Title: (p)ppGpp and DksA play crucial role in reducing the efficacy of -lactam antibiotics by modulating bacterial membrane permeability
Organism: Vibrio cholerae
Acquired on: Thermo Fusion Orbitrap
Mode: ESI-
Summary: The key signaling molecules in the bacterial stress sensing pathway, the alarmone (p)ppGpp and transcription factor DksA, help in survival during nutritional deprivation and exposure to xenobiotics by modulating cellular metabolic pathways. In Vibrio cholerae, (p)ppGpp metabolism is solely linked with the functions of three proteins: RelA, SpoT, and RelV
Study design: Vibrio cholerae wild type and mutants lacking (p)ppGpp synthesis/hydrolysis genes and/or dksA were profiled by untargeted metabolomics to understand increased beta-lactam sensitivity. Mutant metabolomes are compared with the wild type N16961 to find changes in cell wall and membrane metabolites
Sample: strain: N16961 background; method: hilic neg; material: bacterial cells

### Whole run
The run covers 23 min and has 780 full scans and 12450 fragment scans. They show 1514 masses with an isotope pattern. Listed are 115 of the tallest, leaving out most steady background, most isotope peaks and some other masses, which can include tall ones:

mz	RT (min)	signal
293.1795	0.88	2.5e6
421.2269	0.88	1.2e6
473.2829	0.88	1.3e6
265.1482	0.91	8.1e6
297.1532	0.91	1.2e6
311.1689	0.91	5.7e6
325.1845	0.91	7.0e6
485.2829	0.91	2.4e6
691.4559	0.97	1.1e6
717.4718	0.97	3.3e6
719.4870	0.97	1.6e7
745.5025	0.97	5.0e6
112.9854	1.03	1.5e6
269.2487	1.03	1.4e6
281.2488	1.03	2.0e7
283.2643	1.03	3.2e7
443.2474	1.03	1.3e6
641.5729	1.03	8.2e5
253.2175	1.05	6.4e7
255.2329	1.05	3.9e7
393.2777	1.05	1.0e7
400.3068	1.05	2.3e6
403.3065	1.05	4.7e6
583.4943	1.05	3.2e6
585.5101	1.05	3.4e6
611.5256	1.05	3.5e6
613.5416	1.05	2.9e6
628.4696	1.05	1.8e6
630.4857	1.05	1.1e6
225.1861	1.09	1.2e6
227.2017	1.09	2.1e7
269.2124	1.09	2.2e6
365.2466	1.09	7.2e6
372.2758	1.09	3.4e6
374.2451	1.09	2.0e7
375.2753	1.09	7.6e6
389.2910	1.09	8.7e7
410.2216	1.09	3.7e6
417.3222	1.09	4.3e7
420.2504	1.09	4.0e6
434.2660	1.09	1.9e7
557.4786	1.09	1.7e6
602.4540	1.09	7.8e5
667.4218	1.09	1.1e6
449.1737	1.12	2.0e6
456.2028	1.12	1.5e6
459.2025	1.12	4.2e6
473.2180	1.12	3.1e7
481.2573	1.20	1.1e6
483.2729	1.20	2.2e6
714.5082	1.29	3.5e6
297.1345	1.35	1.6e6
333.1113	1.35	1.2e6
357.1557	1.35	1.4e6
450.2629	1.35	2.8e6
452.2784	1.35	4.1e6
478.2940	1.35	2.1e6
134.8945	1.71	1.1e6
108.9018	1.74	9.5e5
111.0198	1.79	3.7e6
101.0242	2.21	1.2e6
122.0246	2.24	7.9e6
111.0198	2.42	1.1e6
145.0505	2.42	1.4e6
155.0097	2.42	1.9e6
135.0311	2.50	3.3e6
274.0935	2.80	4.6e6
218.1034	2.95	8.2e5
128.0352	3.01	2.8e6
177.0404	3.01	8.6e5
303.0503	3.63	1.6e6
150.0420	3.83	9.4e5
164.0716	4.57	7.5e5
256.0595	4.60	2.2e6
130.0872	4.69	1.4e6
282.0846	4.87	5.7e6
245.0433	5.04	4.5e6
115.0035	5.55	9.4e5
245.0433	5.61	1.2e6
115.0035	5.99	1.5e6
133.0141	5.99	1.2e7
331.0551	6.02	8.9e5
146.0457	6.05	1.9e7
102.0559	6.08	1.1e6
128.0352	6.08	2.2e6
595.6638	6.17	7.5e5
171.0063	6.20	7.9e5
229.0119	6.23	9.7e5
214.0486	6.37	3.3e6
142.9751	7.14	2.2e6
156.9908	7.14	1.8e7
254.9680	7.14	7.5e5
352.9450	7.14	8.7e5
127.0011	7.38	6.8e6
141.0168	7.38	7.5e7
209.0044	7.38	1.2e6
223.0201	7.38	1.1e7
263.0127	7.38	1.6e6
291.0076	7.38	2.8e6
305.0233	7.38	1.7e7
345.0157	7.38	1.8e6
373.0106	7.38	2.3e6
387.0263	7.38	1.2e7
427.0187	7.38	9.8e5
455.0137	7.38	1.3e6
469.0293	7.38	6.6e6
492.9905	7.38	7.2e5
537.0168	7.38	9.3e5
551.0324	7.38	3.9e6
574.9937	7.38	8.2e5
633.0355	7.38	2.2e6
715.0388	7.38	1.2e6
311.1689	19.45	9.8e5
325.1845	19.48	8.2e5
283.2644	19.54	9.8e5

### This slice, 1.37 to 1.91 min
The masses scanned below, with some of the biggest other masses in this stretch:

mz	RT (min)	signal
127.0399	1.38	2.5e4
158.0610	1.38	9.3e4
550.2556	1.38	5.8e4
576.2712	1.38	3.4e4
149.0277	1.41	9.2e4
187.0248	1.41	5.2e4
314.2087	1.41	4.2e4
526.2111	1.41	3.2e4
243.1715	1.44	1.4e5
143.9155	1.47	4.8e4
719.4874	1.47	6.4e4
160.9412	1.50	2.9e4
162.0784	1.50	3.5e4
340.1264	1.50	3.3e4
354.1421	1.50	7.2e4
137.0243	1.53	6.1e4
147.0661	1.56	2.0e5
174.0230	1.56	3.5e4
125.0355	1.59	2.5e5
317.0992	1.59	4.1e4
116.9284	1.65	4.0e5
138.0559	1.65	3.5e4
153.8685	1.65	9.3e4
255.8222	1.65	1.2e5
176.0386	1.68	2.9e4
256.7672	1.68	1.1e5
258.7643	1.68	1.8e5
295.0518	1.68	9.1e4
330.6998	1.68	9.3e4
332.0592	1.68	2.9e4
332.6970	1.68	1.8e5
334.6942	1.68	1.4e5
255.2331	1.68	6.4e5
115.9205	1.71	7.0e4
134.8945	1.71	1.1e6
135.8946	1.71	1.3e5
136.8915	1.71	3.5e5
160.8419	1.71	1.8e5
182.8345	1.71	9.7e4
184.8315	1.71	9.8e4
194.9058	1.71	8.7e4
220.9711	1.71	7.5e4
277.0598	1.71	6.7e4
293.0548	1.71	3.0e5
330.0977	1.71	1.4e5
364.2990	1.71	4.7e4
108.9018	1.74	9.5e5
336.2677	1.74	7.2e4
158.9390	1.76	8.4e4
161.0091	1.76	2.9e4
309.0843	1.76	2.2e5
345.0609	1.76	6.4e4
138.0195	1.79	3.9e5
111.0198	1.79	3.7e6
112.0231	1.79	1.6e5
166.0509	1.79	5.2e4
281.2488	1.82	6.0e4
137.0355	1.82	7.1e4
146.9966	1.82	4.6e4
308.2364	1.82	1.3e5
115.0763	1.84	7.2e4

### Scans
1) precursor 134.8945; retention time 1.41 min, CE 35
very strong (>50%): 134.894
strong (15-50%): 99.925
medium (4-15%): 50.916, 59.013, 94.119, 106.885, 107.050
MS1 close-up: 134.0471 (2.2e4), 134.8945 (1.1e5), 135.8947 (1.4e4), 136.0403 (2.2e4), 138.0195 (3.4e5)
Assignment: Not annotated.

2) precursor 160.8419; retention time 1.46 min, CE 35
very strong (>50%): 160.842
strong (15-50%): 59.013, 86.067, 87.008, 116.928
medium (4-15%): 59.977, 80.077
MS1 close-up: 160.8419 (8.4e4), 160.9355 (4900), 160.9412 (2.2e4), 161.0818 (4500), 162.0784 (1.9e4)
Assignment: Reads as inorganic or metal-containing ion. This scan alone may not settle the call. Estimated probability 0.78.

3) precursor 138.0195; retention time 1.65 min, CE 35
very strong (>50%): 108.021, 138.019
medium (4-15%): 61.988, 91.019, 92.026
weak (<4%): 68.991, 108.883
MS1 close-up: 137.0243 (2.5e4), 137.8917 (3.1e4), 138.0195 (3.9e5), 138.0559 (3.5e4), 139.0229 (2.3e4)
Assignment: Composition C6H4NO3-; not identified further.

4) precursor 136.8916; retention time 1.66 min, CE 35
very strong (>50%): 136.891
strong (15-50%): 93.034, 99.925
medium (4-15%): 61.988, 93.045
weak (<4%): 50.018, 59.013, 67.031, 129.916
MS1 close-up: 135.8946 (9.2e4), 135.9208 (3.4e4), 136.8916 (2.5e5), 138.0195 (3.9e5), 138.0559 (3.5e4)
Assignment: Reads as inorganic or metal-containing ion. This scan alone may not settle the call. Estimated probability 0.78.

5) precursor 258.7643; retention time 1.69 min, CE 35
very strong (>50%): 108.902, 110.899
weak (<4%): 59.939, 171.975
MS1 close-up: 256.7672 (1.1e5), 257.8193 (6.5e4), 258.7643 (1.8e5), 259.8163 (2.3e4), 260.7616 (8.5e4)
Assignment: Reads as inorganic or metal-containing ion. Estimated probability 0.65.

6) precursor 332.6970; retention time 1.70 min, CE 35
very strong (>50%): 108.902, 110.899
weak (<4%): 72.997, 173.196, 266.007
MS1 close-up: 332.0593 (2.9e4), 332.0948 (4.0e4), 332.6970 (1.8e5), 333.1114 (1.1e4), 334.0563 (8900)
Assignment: Reads as inorganic or metal-containing ion. Estimated probability 0.65.

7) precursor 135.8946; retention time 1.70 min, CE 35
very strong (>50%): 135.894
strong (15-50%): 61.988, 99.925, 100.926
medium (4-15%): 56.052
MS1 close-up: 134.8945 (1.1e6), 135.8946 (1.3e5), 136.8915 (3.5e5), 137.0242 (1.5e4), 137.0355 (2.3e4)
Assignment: Reads as inorganic or metal-containing ion. This scan alone may not settle the call. Estimated probability 0.78.

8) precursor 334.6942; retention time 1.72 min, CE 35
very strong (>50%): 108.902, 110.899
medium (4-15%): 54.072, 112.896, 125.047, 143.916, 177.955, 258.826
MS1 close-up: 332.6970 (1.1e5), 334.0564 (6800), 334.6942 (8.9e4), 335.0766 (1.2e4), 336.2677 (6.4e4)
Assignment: Reads as inorganic or metal-containing ion. Estimated probability 0.80.

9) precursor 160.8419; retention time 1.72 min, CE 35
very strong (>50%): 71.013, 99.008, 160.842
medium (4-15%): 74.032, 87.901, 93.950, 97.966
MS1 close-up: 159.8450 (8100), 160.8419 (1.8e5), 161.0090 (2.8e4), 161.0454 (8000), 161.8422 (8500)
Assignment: No confident match or formula.

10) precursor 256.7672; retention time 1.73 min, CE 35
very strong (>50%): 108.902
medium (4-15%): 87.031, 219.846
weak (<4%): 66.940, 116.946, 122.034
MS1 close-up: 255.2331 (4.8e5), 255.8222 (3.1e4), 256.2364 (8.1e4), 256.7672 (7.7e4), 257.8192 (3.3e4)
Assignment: Reads as inorganic or metal-containing ion. Estimated probability 0.65. The spectrum may be mixed.

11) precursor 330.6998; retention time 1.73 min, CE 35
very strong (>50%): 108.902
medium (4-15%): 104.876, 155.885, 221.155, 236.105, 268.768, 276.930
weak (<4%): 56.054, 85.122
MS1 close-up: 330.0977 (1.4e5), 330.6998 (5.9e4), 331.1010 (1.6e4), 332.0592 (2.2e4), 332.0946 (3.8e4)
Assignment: Reads as inorganic or metal-containing ion. This scan alone may not settle the call. Estimated probability 0.78. The spectrum may be mixed.

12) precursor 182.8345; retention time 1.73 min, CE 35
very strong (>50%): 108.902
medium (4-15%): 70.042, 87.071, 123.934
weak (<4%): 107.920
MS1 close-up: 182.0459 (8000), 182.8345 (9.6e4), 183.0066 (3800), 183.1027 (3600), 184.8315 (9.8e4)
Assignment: Reads as inorganic or metal-containing ion. Estimated probability 0.65.

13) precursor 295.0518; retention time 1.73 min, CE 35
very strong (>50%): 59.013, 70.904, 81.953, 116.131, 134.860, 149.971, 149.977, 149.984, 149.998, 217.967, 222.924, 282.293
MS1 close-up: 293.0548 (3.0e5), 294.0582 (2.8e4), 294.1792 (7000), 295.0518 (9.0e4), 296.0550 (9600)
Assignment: Reads as inorganic or metal-containing ion. Estimated probability 0.65.

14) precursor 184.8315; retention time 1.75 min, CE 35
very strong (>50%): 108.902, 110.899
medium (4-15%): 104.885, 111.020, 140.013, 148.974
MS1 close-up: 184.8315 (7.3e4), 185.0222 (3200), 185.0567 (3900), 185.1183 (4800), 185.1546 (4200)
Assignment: Reads as inorganic or metal-containing ion. This scan alone may not settle the call. Estimated probability 0.78.

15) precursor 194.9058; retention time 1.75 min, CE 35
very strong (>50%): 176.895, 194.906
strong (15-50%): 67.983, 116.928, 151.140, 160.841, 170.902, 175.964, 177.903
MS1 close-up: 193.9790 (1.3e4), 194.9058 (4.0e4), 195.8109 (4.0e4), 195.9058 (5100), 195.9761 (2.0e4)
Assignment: Reads as inorganic or metal-containing ion. Estimated probability 0.80.

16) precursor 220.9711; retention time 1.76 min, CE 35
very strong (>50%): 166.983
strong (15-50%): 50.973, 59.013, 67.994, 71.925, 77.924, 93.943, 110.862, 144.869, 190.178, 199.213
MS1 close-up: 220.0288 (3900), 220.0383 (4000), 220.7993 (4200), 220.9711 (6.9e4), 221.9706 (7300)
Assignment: Reads as inorganic or metal-containing ion. Estimated probability 0.65.

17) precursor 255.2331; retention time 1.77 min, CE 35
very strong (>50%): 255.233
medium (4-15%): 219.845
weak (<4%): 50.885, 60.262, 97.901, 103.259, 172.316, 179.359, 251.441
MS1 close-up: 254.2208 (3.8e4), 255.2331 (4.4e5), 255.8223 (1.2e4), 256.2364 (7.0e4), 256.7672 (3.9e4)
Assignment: Ion formula probably C16H31O2-. This scan alone may not settle the call.

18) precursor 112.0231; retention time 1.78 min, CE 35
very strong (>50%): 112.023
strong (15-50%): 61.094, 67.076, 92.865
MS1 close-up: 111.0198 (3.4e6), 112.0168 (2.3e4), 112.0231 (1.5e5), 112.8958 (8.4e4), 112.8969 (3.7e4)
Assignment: Ion formula probably C4H3N2O2-. The selected precursor is its M+1 isotope peak.

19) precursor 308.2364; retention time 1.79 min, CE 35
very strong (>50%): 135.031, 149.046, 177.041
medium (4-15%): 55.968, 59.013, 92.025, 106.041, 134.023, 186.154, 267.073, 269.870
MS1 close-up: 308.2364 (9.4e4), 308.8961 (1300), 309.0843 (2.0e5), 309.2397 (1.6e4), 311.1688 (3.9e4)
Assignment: No annotation.

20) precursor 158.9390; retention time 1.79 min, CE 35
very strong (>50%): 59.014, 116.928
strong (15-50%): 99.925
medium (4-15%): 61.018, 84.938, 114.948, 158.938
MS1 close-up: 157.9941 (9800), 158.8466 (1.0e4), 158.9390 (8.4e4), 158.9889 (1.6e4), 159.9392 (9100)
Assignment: Reads as inorganic or metal-containing ion. Estimated probability 0.80.

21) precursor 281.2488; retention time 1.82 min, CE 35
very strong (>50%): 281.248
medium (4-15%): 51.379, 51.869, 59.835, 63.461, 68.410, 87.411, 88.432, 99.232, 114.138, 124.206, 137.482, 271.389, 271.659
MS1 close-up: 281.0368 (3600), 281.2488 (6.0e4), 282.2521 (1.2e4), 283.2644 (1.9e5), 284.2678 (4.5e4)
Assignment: Ion formula probably C18H33O2-. This scan alone may not settle the call.

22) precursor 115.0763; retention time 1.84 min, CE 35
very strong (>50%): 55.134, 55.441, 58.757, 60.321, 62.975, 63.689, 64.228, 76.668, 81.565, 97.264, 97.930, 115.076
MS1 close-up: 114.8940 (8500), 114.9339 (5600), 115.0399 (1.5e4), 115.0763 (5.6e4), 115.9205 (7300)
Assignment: Ion formula probably C6H11O2-. This scan alone may not settle the call. Some main peaks are unassigned, so the spectrum may be mixed.

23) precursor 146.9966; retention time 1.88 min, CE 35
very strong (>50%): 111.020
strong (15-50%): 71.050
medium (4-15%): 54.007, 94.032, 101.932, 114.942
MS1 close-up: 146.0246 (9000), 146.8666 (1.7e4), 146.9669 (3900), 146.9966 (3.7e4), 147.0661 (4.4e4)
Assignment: Composition C4H4ClN2O2-; not identified further. Estimated probability 0.92.
Peak assignments:
- 111.020: C4H3N2O2-

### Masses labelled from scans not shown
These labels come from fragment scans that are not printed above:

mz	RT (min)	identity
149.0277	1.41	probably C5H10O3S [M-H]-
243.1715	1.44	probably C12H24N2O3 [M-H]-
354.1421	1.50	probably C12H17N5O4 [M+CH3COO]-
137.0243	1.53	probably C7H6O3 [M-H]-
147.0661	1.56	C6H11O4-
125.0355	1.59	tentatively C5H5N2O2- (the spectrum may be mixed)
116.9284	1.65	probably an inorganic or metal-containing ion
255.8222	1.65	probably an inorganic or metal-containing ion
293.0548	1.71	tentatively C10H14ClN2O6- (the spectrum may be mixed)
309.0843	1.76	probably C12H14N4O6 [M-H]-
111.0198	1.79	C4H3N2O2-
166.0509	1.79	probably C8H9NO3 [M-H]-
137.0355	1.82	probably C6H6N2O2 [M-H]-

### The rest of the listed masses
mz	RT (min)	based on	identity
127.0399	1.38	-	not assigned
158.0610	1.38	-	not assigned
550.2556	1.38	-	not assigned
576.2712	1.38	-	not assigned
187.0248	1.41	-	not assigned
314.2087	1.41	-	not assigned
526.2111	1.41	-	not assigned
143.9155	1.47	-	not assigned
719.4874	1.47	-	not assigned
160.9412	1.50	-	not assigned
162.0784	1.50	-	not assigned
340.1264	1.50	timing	probably [M+HCOO]- of the molecule that gives 354.1421 (C12H17N5O4)
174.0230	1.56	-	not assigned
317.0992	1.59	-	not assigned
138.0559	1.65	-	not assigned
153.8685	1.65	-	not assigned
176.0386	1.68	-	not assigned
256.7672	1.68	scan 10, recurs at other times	probably an inorganic or metal-containing ion (perhaps background, or a peak's tail)
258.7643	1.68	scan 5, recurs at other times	probably an inorganic or metal-containing ion (perhaps background, or a peak's tail)
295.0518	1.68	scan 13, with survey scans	probably an isotope peak of 293.0548
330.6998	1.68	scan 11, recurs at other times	probably an inorganic or metal-containing ion (perhaps background, or a peak's tail)
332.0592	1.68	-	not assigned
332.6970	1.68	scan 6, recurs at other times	probably an inorganic or metal-containing ion (perhaps background, or a peak's tail)
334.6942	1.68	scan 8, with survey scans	probably an isotope peak of 332.6970
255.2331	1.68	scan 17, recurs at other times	tentatively C16H31O2- (perhaps background, or a peak's tail)
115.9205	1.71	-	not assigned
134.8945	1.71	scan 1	not assigned
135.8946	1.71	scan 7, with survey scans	probably an isotope peak of 134.8945
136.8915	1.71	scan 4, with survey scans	probably an isotope peak of 134.8945
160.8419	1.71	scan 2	probably an inorganic or metal-containing ion
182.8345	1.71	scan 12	probably an inorganic or metal-containing ion
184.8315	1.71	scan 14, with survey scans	probably an isotope peak of 182.8345
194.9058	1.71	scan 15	probably an inorganic or metal-containing ion
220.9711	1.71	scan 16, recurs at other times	probably an inorganic or metal-containing ion (perhaps background, or a peak's tail)
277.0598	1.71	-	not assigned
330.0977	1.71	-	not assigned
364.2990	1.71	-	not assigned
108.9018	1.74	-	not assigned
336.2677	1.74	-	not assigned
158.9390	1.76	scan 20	probably an inorganic or metal-containing ion
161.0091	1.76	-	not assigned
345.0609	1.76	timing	probably [M+Cl]- of the molecule that gives 309.0843 (C12H14N4O6)
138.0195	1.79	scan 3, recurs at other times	probably C6H4NO3- (perhaps background, or a peak's tail)
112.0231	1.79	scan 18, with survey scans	probably an isotope peak of 111.0198
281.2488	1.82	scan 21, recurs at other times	tentatively C18H33O2- (perhaps background, or a peak's tail)
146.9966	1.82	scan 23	C4H4ClN2O2-
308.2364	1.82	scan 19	not assigned
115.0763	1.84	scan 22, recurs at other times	tentatively C6H11O2- (the spectrum may be mixed) (perhaps background, or a peak's tail)

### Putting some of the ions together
- At 1.50 min, 2 masses probably come from one molecule, C12H17N5O4: 354.1421 [M+CH3COO]- and 340.1264 [M+HCOO]-.
- At 1.76 min, 2 masses probably come from one molecule, C12H14N4O6: 309.0843 [M-H]- and 345.0609 [M+Cl]-.